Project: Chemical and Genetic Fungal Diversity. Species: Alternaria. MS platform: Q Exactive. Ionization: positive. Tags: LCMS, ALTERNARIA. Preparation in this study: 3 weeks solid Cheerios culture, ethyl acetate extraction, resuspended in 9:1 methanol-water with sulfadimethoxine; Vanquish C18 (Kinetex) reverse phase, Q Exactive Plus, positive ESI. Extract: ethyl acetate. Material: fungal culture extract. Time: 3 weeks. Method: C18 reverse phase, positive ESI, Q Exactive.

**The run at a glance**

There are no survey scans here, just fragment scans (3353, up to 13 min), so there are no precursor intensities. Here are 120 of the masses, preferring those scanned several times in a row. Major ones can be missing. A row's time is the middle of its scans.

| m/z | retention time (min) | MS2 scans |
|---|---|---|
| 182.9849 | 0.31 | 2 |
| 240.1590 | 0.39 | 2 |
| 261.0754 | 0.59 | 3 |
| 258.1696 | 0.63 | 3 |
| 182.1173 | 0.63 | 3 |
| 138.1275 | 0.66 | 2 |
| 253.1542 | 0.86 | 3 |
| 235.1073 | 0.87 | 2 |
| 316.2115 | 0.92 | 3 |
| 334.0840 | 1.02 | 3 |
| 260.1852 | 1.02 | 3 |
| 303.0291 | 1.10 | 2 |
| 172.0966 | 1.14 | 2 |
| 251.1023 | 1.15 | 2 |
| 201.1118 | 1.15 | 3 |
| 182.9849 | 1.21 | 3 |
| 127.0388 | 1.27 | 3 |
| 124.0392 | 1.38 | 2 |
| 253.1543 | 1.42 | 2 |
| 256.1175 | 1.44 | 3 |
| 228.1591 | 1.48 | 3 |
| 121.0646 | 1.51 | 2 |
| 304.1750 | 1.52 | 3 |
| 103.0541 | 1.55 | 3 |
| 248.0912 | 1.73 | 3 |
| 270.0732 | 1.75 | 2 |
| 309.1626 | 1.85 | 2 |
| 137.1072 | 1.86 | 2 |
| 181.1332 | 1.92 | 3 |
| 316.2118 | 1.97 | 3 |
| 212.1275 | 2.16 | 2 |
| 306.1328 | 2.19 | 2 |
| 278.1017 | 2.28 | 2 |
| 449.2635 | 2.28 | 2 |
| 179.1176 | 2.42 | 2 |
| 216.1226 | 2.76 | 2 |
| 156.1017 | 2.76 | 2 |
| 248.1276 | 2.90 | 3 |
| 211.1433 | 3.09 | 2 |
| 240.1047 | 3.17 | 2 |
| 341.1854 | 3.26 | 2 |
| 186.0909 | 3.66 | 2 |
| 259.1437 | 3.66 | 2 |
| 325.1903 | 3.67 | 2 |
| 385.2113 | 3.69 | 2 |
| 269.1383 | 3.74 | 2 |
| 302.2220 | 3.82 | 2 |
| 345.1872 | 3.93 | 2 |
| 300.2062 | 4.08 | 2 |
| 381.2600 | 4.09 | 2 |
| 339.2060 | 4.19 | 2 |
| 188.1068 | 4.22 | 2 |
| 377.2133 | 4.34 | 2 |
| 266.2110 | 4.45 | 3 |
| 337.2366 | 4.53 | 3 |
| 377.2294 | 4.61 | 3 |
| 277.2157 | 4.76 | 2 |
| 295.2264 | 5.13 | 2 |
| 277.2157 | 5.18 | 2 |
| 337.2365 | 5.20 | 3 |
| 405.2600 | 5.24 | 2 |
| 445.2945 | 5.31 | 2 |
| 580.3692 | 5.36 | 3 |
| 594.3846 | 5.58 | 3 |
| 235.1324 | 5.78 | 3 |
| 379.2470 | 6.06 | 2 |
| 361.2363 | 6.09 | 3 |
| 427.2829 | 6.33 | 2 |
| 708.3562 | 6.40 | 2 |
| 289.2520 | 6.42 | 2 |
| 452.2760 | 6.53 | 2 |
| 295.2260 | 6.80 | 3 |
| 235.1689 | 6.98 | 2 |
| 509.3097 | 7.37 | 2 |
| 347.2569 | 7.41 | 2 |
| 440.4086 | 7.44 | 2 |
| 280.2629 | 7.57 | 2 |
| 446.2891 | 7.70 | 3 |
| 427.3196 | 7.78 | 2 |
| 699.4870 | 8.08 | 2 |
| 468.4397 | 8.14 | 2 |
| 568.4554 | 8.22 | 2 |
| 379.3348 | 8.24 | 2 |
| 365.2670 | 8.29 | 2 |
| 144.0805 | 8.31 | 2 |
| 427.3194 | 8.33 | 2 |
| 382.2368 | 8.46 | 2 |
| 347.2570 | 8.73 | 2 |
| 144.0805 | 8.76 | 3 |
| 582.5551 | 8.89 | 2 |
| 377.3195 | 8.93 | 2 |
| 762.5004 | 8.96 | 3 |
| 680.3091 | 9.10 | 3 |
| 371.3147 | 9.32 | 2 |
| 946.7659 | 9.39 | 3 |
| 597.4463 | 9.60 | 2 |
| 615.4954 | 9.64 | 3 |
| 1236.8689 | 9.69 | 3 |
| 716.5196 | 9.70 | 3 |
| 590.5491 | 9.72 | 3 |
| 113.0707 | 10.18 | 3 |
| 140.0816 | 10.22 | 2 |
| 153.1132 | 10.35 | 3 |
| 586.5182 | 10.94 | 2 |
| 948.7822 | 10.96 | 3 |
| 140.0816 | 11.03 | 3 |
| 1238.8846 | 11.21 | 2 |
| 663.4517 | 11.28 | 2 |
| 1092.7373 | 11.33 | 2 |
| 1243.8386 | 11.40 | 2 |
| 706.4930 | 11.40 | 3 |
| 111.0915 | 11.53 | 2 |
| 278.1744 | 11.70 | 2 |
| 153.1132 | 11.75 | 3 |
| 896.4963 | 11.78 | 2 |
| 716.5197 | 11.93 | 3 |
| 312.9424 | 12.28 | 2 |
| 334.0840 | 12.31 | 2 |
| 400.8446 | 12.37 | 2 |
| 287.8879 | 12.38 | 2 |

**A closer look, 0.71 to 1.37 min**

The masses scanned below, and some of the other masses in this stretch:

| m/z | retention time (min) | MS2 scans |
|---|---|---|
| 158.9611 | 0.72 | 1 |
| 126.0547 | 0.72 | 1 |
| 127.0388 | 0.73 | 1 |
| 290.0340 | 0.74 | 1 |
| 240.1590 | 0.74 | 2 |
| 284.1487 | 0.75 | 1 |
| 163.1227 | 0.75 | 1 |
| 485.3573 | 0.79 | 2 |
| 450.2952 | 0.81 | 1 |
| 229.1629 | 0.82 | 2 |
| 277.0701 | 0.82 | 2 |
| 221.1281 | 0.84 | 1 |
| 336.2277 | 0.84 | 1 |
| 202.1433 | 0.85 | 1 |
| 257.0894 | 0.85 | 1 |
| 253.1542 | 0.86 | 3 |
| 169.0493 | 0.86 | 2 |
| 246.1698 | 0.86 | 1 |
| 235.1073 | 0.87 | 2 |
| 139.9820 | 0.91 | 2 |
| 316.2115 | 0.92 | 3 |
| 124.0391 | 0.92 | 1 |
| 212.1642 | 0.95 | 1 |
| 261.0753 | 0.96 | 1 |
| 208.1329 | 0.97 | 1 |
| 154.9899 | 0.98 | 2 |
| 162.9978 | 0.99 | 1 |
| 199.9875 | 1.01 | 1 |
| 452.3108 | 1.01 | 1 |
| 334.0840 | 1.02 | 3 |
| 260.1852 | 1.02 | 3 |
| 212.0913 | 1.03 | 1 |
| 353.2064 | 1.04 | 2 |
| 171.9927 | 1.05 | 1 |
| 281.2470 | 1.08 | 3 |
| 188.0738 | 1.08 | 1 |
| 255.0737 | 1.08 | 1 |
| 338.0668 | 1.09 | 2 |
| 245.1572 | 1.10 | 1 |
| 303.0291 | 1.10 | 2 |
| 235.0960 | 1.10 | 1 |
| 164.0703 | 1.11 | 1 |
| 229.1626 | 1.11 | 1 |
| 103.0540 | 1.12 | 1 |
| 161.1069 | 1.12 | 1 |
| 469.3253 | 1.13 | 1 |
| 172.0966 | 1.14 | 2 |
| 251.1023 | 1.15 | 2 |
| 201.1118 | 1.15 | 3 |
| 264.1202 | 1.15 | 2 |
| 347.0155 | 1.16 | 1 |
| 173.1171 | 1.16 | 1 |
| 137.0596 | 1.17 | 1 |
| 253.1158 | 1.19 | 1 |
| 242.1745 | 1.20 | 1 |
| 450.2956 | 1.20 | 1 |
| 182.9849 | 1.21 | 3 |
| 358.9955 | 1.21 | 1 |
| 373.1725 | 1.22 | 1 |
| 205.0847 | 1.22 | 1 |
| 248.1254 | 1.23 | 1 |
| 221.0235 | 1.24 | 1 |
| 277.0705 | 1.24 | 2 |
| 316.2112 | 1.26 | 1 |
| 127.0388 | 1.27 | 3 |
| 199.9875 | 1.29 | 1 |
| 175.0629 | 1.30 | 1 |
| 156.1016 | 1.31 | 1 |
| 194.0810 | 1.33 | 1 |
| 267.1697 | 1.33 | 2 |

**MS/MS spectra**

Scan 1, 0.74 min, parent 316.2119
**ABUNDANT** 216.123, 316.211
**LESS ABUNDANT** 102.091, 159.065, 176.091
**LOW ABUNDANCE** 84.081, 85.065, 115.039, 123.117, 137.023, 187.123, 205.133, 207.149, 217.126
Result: [M+H]+ of C16H29NO5; best candidate, uncertain: COC(=O)CCC(=O)OCCN1C(C)(C)CC(O)CC1(C)C.
Annotated peaks: m/z 316.211 C16H30NO5+ precursor | m/z 216.123 C10H18NO4+ | m/z 176.091 C7H14NO4+ | m/z 159.065 C7H11O4+ | m/z 137.023 C7H5O3+ | m/z 123.117 C9H15+ | m/z 115.039 C5H7O3+ | m/z 102.091 C5H12NO+ | m/z 85.065 C5H9O+ | m/z 84.081 C5H10N+
Candidates for C16H29NO5 [M+H]+, with the chance of each: COC(=O)CCC(=O)OCCN1C(C)(C)CC(O)CC1(C)C, p=0.63 | C=C(CC(=O)OC)OOCCN1C(C)(C)CC(O)CC1(C)C, p=0.06 | COC(=O)CCC(=O)OCCN1C(C)(C)CCC(O)C1(C)C, p=0.03 | not listed, p=0.28

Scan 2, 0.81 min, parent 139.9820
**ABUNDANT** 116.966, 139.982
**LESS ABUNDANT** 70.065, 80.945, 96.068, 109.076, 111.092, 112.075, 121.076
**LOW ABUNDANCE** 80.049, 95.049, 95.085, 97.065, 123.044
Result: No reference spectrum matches. Formula: undetermined.

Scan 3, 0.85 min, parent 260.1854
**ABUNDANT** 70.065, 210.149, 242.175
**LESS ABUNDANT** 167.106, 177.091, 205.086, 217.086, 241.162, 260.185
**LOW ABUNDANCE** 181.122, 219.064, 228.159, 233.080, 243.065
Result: The ion is C13H26NO4+.
Annotated peaks: m/z 260.185 C13H26NO4+ precursor | m/z 242.175 C13H24NO3+ | m/z 228.159 C12H22NO3+ | m/z 210.149 C12H20NO2+ | m/z 181.122 C11H17O2+ | m/z 167.106 C10H15O2+ | m/z 70.065 C4H8N+

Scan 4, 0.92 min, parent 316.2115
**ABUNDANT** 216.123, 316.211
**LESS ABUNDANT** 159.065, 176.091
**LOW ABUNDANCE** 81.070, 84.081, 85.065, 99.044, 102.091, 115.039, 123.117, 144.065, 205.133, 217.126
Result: [M+H]+ of C16H29NO5; best candidate, uncertain: COC(=O)CCC(=O)OCCN1C(C)(C)CC(O)CC1(C)C.
Annotated peaks: m/z 316.211 C16H30NO5+ precursor | m/z 216.123 C10H18NO4+ | m/z 176.091 C7H14NO4+ | m/z 159.065 C7H11O4+ | m/z 123.117 C9H15+ | m/z 115.039 C5H7O3+ | m/z 102.091 C5H12NO+ | m/z 85.065 C5H9O+ | m/z 84.081 C5H10N+
Candidates for C16H29NO5 [M+H]+, with the chance of each: COC(=O)CCC(=O)OCCN1C(C)(C)CC(O)CC1(C)C, p=0.65 | C=C(CC(=O)OC)OOCCN1C(C)(C)CC(O)CC1(C)C, p=0.06 | COC(=O)CCC(=O)OCCN1C(C)(C)CCC(O)C1(C)C, p=0.03 | not listed, p=0.26

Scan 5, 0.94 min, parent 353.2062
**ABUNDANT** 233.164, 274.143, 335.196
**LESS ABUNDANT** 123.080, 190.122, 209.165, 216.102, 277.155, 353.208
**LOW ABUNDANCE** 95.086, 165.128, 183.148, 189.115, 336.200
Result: Likely formula C18H28N2O5 ([M+H]+, ion C18H29N2O5+).
Annotated peaks: m/z 353.208 C18H29N2O5+ precursor | m/z 335.196 C18H27N2O4+ | m/z 277.155 C15H21N2O3+ | m/z 274.143 C16H20NO3+ | m/z 233.164 C14H21N2O+ | m/z 209.165 C12H21N2O+ | m/z 190.122 C12H16NO+ | m/z 183.148 C10H19N2O+ | m/z 165.128 C11H17O+ | m/z 123.080 C8H11O+ | m/z 95.086 C7H11+

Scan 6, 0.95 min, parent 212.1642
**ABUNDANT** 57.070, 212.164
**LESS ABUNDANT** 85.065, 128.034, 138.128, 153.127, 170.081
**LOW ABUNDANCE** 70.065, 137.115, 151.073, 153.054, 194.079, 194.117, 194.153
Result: The ion is C12H22NO2+.
Annotated peaks: m/z 212.164 C12H22NO2+ precursor | m/z 194.153 C12H20NO+ | m/z 153.127 C10H17O+ | m/z 138.128 C9H16N+ | m/z 85.065 C5H9O+ | m/z 70.065 C4H8N+ | m/z 57.070 C4H9+

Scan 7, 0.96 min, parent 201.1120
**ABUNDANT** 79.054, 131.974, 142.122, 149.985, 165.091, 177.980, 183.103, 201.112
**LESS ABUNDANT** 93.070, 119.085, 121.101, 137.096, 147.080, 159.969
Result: The ion is C10H17O4+. A better scan would help confirm this.

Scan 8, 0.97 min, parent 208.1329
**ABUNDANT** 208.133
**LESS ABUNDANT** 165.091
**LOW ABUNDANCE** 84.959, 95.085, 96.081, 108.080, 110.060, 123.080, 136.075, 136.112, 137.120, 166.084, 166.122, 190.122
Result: The ion is C12H18NO2+.
Annotated peaks: m/z 208.133 C12H18NO2+ precursor | m/z 190.122 C12H16NO+ | m/z 166.122 C10H16NO+ | m/z 165.091 C10H13O2+ | m/z 136.112 C9H14N+ | m/z 136.075 C8H10NO+ | m/z 123.080 C8H11O+ | m/z 110.060 C6H8NO+ | m/z 108.080 C7H10N+ | m/z 96.081 C6H10N+ | m/z 95.085 C7H11+

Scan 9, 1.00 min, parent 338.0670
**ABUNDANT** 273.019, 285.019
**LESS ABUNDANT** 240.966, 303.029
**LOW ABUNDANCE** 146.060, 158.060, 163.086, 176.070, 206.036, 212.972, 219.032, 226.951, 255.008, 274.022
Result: Likely formula C12H14Cl2N2O4 ([M+NH4]+, ion C12H18Cl2N3O4+). Class: Benzene and substituted derivatives.
Annotated peaks: m/z 303.029 C12H13Cl2N2O3+ | m/z 285.019 C12H11Cl2N2O2+ | m/z 273.019 C11H11Cl2N2O2+ | m/z 255.008 C11H9Cl2N2O+ | m/z 219.032 C11H8ClN2O+ | m/z 212.972 C6H7Cl2O4+ | m/z 206.036 C11H9ClNO+ | m/z 176.070 C10H10NO2+ | m/z 163.086 C9H11N2O+ | m/z 158.060 C10H8NO+ | m/z 146.060 C9H8NO+
Candidates for C12H14Cl2N2O4 [M+NH4]+, with the chance of each: NC(=O)c1ccc(C(O)C(CO)NC(=O)C(Cl)Cl)cc1, p=0.18 | O=CNc1ccc(C(O)C(CO)NC(=O)C(Cl)Cl)cc1 (in silico), p=0.12 | not listed, p=0.70

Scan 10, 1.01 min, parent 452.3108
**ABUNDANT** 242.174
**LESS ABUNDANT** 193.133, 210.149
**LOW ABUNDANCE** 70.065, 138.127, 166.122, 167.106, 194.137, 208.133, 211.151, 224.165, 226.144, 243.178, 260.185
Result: Ion formula probably C24H42N3O5+.
Annotated peaks: m/z 260.185 C13H26NO4+ | m/z 242.174 C13H24NO3+ | m/z 210.149 C12H20NO2+ | m/z 193.133 C11H17N2O+ | m/z 138.127 C9H16N+

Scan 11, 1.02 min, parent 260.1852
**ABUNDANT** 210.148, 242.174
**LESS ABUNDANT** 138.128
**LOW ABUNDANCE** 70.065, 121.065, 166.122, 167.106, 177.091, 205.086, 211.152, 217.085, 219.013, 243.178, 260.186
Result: The ion is C13H26NO4+.
Annotated peaks: m/z 260.186 C13H26NO4+ precursor | m/z 242.174 C13H24NO3+ | m/z 210.148 C12H20NO2+ | m/z 138.128 C9H16N+ | m/z 70.065 C4H8N+

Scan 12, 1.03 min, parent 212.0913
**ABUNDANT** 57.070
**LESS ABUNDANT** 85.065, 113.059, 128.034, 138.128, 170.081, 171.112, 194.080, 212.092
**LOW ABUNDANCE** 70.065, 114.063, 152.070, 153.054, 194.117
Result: The ion is C10H14NO4+.
Annotated peaks: m/z 212.092 C10H14NO4+ precursor | m/z 194.080 C10H12NO3+ | m/z 170.081 C8H12NO3+ | m/z 153.054 C8H9O3+ | m/z 152.070 C8H10NO2+ | m/z 128.034 C5H6NO3+ | m/z 113.059 C6H9O2+ | m/z 85.065 C5H9O+ | m/z 70.065 C4H8N+ | m/z 57.070 C4H9+

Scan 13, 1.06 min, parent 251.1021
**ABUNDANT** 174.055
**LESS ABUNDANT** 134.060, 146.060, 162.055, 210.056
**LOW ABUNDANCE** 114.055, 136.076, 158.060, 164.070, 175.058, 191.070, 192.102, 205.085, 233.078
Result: The ion is C12H15N2O4+.
Annotated peaks: m/z 191.070 C11H11O3+ | m/z 174.055 C10H8NO2+ | m/z 164.070 C9H10NO2+ | m/z 162.055 C9H8NO2+ | m/z 158.060 C10H8NO+ | m/z 146.060 C9H8NO+ | m/z 136.076 C8H10NO+ | m/z 134.060 C8H8NO+

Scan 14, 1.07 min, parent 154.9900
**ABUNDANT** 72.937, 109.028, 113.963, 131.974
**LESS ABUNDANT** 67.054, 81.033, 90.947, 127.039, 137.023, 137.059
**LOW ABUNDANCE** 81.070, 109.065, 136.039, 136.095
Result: Reads as iron adduct ion (FeC4H7N2O+).

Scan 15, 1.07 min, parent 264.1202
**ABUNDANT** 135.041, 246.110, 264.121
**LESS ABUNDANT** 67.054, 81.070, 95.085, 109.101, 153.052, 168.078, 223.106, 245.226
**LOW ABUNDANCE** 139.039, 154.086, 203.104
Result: Likely formula C12H19NO4 ([M+Na]+, ion C12H19NNaO4+).
Annotated peaks: m/z 264.121 C12H19NNaO4+ precursor | m/z 246.110 C12H17NNaO3+ | m/z 203.104 C11H16NaO2+ | m/z 154.086 C8H12NO2+ | m/z 153.052 C6H10NaO3+ | m/z 139.039 C7H7O3+ | m/z 135.041 C6H8NaO2+ | m/z 109.101 C8H13+ | m/z 95.085 C7H11+ | m/z 81.070 C6H9+ | m/z 67.054 C5H7+

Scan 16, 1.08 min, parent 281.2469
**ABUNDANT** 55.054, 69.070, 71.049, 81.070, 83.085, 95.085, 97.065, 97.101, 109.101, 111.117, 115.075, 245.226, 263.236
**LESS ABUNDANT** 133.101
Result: The ion is C18H33O2+. Class: Fatty Acyls.
Annotated peaks: m/z 263.236 C18H31O+ | m/z 245.226 C18H29+ | m/z 133.101 C10H13+ | m/z 115.075 C6H11O2+ | m/z 111.117 C8H15+ | m/z 109.101 C8H13+ | m/z 97.101 C7H13+ | m/z 97.065 C6H9O+ | m/z 95.085 C7H11+ | m/z 83.085 C6H11+ | m/z 81.070 C6H9+ | m/z 71.049 C4H7O+ | m/z 69.070 C5H9+ | m/z 55.054 C4H7+

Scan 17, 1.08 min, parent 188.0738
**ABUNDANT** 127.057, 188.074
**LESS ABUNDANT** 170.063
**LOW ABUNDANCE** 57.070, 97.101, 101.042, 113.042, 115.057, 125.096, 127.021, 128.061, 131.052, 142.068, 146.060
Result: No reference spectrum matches. Formula candidates: C8H14NO2S+ 0.83. Under C8H14NO2S+: fragment formulas: 170.063 C8H12NOS+, 142.068 C7H12NS+, 131.052 C6H11OS+, 127.057 C7H11S+, 127.021 C6H7OS+, 125.096 C8H13O+, 115.057 C6H11S+, 113.042 C6H9S+, 101.042 C5H9S+, 97.101 C7H13+, 57.070 C4H9+. Neutral losses: H2O to 170.063, CH2O2 to 142.068.

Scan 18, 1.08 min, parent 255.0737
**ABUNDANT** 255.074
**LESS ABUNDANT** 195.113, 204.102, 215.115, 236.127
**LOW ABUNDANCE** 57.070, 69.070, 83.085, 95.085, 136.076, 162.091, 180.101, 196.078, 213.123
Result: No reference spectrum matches. Formula: undetermined. Fragments with one fitting formula: 136.076 C8H10NO+, 69.070 C5H9+, 57.070 C4H9+. Often a marker: 136.076 (tyrosine immonium); isomers are possible.

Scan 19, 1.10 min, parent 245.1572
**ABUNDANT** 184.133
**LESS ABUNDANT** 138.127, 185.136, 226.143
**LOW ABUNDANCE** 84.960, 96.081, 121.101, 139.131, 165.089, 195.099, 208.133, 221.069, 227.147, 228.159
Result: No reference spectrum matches. Formula: undetermined.

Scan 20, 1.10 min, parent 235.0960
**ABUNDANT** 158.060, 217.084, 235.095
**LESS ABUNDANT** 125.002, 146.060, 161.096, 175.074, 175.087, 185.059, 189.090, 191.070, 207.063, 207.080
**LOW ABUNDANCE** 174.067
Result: Likely formula C13H14O4 ([M+H]+, ion C13H15O4+).

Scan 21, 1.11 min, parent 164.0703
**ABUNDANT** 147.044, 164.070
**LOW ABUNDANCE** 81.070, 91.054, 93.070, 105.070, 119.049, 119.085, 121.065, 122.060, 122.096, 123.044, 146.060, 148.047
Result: The ion is C9H10NO2+.
Annotated peaks: m/z 164.070 C9H10NO2+ precursor | m/z 147.044 C9H7O2+ | m/z 146.060 C9H8NO+ | m/z 122.060 C7H8NO+ | m/z 121.065 C8H9O+ | m/z 119.049 C8H7O+ | m/z 105.070 C8H9+ | m/z 91.054 C7H7+

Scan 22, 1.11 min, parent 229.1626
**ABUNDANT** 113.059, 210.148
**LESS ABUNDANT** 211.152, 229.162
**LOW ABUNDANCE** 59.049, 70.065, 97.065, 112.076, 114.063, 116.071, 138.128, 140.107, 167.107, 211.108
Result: The ion is C12H22NO3+. What was isolated is the M+1 isotope of that ion.

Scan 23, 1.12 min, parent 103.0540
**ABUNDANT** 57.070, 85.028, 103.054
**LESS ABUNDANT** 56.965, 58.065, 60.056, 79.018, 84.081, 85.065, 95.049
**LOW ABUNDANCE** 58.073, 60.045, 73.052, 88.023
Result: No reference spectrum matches. Formula: undetermined.

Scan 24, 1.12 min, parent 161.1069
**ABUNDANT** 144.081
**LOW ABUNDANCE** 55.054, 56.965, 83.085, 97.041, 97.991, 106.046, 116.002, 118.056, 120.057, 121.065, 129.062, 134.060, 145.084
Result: Likely formula C10H12N2 ([M+H]+, ion C10H13N2+). Class: Indoles and derivatives.
Annotated peaks: m/z 144.081 C10H10N+ | m/z 55.054 C4H7+
Candidates for C10H12N2 [M+H]+, with the chance of each: Tryptamine, NCCc1c[nH]c2ccccc12, p=0.15 | Anatabine, C1=CCC(c2cccnc2)NC1, p=0.05 | (2-methyl-3H-indol-6-yl)methanamine, CC1=Nc2cc(CN)ccc2C1, p=0.04 | not listed, p=0.76

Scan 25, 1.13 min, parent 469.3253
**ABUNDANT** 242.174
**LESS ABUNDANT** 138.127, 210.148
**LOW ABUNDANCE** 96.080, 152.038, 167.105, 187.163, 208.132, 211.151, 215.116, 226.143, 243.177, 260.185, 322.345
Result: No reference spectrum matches. Formula candidates: C25H45N2O6+ 0.42. Fragments with one fitting formula: 138.127 C9H16N+.

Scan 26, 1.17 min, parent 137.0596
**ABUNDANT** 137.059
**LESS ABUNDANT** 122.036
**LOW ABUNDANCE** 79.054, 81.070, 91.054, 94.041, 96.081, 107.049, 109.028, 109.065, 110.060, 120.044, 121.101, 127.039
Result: The ion is C8H9O2+.
Annotated peaks: m/z 137.059 C8H9O2+ precursor | m/z 122.036 C7H6O2+• | m/z 109.065 C7H9O+ | m/z 109.028 C6H5O2+ | m/z 107.049 C7H7O+ | m/z 94.041 C6H6O+• | m/z 91.054 C7H7+ | m/z 81.070 C6H9+ | m/z 79.054 C6H7+

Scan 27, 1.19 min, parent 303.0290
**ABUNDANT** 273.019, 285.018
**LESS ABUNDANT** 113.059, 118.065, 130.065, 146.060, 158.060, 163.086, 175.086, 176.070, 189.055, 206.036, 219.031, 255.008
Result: Appears at about the same time as scan 9, and together they fit one molecule, C12H14Cl2N2O4, as [M+NH4]+ there and [M+H-H2O]+ here. The ion is then C12H13Cl2N2O3+.
Annotated peaks: m/z 285.018 C12H11Cl2N2O2+ | m/z 273.019 C11H11Cl2N2O2+ | m/z 255.008 C11H9Cl2N2O+ | m/z 219.031 C11H8ClN2O+ | m/z 206.036 C11H9ClNO+ | m/z 189.055 C11H9O3+ | m/z 176.070 C10H10NO2+ | m/z 175.086 C10H11N2O+ | m/z 163.086 C9H11N2O+ | m/z 158.060 C10H8NO+ | m/z 146.060 C9H8NO+ | m/z 130.065 C9H8N+ | m/z 118.065 C8H8N+ | m/z 113.059 C6H9O2+

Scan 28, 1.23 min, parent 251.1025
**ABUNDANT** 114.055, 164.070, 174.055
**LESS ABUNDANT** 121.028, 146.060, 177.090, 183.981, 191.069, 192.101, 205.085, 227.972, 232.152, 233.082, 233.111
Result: Likely formula C12H14N2O4 ([M+H]+, ion C12H15N2O4+).
Annotated peaks: m/z 192.101 C11H14NO2+ | m/z 191.069 C11H11O3+ | m/z 177.090 C11H13O2+ | m/z 174.055 C10H8NO2+ | m/z 164.070 C9H10NO2+ | m/z 146.060 C9H8NO+ | m/z 121.028 C7H5O2+ | m/z 114.055 C5H8NO2+
Candidates for C12H14N2O4 [M+H]+, with the chance of each: CC(=O)NCCC(=O)c1cc(O)ccc1NC=O (in silico), p=0.13 | not listed, p=0.87

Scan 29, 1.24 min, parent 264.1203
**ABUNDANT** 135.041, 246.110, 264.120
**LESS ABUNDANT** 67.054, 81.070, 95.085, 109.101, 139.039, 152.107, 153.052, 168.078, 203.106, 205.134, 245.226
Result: Likely formula C12H19NO4 ([M+Na]+, ion C12H19NNaO4+).
Annotated peaks: m/z 264.120 C12H19NNaO4+ precursor | m/z 246.110 C12H17NNaO3+ | m/z 153.052 C6H10NaO3+ | m/z 152.107 C9H14NO+ | m/z 139.039 C7H7O3+ | m/z 135.041 C6H8NaO2+ | m/z 109.101 C8H13+ | m/z 95.085 C7H11+ | m/z 81.070 C6H9+ | m/z 67.054 C5H7+

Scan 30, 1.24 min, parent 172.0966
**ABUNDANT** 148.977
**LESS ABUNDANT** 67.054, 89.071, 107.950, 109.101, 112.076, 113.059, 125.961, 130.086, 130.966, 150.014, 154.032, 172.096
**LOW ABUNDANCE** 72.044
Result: Ion formula probably C8H14NO3+. Some main peaks are unassigned, so the spectrum may be mixed.

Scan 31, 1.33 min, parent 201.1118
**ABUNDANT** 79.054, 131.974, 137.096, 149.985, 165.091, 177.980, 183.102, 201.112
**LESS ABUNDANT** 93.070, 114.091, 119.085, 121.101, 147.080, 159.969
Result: Likely formula C10H16O4 ([M+H]+, ion C10H17O4+).
Annotated peaks: m/z 201.112 C10H17O4+ precursor | m/z 183.102 C10H15O3+ | m/z 165.091 C10H13O2+ | m/z 147.080 C10H11O+ | m/z 137.096 C9H13O+ | m/z 121.101 C9H13+ | m/z 119.085 C9H11+ | m/z 93.070 C7H9+ | m/z 79.054 C6H7+

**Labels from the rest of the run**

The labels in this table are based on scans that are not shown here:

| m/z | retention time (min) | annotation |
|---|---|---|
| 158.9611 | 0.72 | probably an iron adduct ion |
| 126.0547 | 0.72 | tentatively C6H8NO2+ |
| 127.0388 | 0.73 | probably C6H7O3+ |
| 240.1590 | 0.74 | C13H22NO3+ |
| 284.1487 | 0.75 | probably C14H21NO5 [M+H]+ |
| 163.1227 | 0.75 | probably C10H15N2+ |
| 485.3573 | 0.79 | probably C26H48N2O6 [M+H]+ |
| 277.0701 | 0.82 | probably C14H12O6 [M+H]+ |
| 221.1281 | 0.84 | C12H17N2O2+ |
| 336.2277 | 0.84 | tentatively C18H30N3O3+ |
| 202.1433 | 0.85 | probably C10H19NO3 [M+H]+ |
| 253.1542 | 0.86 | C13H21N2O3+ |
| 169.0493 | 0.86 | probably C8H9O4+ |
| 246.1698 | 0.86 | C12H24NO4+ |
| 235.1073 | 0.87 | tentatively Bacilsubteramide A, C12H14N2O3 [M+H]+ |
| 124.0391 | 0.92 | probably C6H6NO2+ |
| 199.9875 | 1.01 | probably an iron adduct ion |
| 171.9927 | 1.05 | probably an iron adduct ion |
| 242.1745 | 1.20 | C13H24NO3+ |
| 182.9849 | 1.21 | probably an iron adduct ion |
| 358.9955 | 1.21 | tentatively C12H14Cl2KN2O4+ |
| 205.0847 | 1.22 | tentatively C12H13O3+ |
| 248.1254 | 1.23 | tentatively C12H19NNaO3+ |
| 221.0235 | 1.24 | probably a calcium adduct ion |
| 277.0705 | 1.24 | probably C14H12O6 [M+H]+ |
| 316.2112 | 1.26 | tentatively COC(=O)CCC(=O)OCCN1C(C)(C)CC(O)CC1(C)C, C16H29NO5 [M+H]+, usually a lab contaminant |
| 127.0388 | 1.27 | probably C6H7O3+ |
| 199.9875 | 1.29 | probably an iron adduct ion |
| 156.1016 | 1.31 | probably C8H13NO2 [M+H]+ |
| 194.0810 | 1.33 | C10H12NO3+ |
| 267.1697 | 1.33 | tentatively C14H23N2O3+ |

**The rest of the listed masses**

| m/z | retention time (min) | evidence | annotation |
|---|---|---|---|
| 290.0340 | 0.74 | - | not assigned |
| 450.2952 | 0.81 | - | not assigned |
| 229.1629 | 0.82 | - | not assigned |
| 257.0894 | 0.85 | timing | probably [M+Na]+ of the molecule that gives 235.1073 (tentatively Bacilsubteramide A) |
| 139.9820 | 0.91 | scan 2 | not assigned |
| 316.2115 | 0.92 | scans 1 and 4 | tentatively COC(=O)CCC(=O)OCCN1C(C)(C)CC(O)CC1(C)C, C16H29NO5 [M+H]+, usually a lab contaminant |
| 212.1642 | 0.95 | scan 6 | C12H22NO2+ |
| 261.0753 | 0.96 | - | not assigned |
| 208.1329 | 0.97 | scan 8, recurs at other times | C12H18NO2+ (perhaps background, or a peak's tail) |
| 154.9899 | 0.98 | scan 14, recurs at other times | probably an iron adduct ion (perhaps background, or a peak's tail) |
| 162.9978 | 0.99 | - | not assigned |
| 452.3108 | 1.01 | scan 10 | tentatively C24H42N3O5+ |
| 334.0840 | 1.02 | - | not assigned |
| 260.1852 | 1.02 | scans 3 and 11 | C13H26NO4+ |
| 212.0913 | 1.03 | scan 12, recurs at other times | C10H14NO4+ (perhaps background, or a peak's tail) |
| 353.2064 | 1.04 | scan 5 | probably C18H28N2O5 [M+H]+ |
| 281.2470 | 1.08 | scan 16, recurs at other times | C18H33O2+ (perhaps background, or a peak's tail) |
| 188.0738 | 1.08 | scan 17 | not assigned |
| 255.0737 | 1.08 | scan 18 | not assigned |
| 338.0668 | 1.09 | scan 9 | probably C12H14Cl2N2O4 [M+NH4]+ |
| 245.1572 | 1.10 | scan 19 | not assigned |
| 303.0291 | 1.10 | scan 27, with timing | probably [M+H-H2O]+ of the molecule that gives 338.0668 (C12H14Cl2N2O4) |
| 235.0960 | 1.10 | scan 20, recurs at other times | probably C13H14O4 [M+H]+ (perhaps background, or a peak's tail) |
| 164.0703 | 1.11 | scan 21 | C9H10NO2+ |
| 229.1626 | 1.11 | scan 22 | perhaps an isotope peak of C12H22NO3+ |
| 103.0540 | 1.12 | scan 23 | not assigned |
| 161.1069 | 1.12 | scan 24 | probably C10H12N2 [M+H]+ |
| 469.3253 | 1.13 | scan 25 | not assigned |
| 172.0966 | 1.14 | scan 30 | tentatively C8H14NO3+ (the spectrum may be mixed) |
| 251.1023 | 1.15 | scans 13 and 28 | probably C12H14N2O4 [M+H]+ |
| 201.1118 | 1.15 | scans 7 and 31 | probably C10H16O4 [M+H]+ |
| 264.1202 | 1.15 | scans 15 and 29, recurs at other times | probably C12H19NO4 [M+Na]+ (perhaps background, or a peak's tail) |
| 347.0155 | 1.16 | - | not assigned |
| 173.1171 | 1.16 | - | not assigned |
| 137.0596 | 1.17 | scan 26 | C8H9O2+ |
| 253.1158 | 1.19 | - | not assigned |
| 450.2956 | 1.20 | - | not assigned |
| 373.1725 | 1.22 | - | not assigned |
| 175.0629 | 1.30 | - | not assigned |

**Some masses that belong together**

- At 0.87 min, 2 masses probably come from one molecule, tentatively Bacilsubteramide A (C12H14N2O3): 235.1073 [M+H]+ and 257.0894 [M+Na]+.
- At 1.09 min, 2 masses probably come from one molecule, C12H14Cl2N2O4: 338.0668 [M+NH4]+ and 303.0291 [M+H-H2O]+.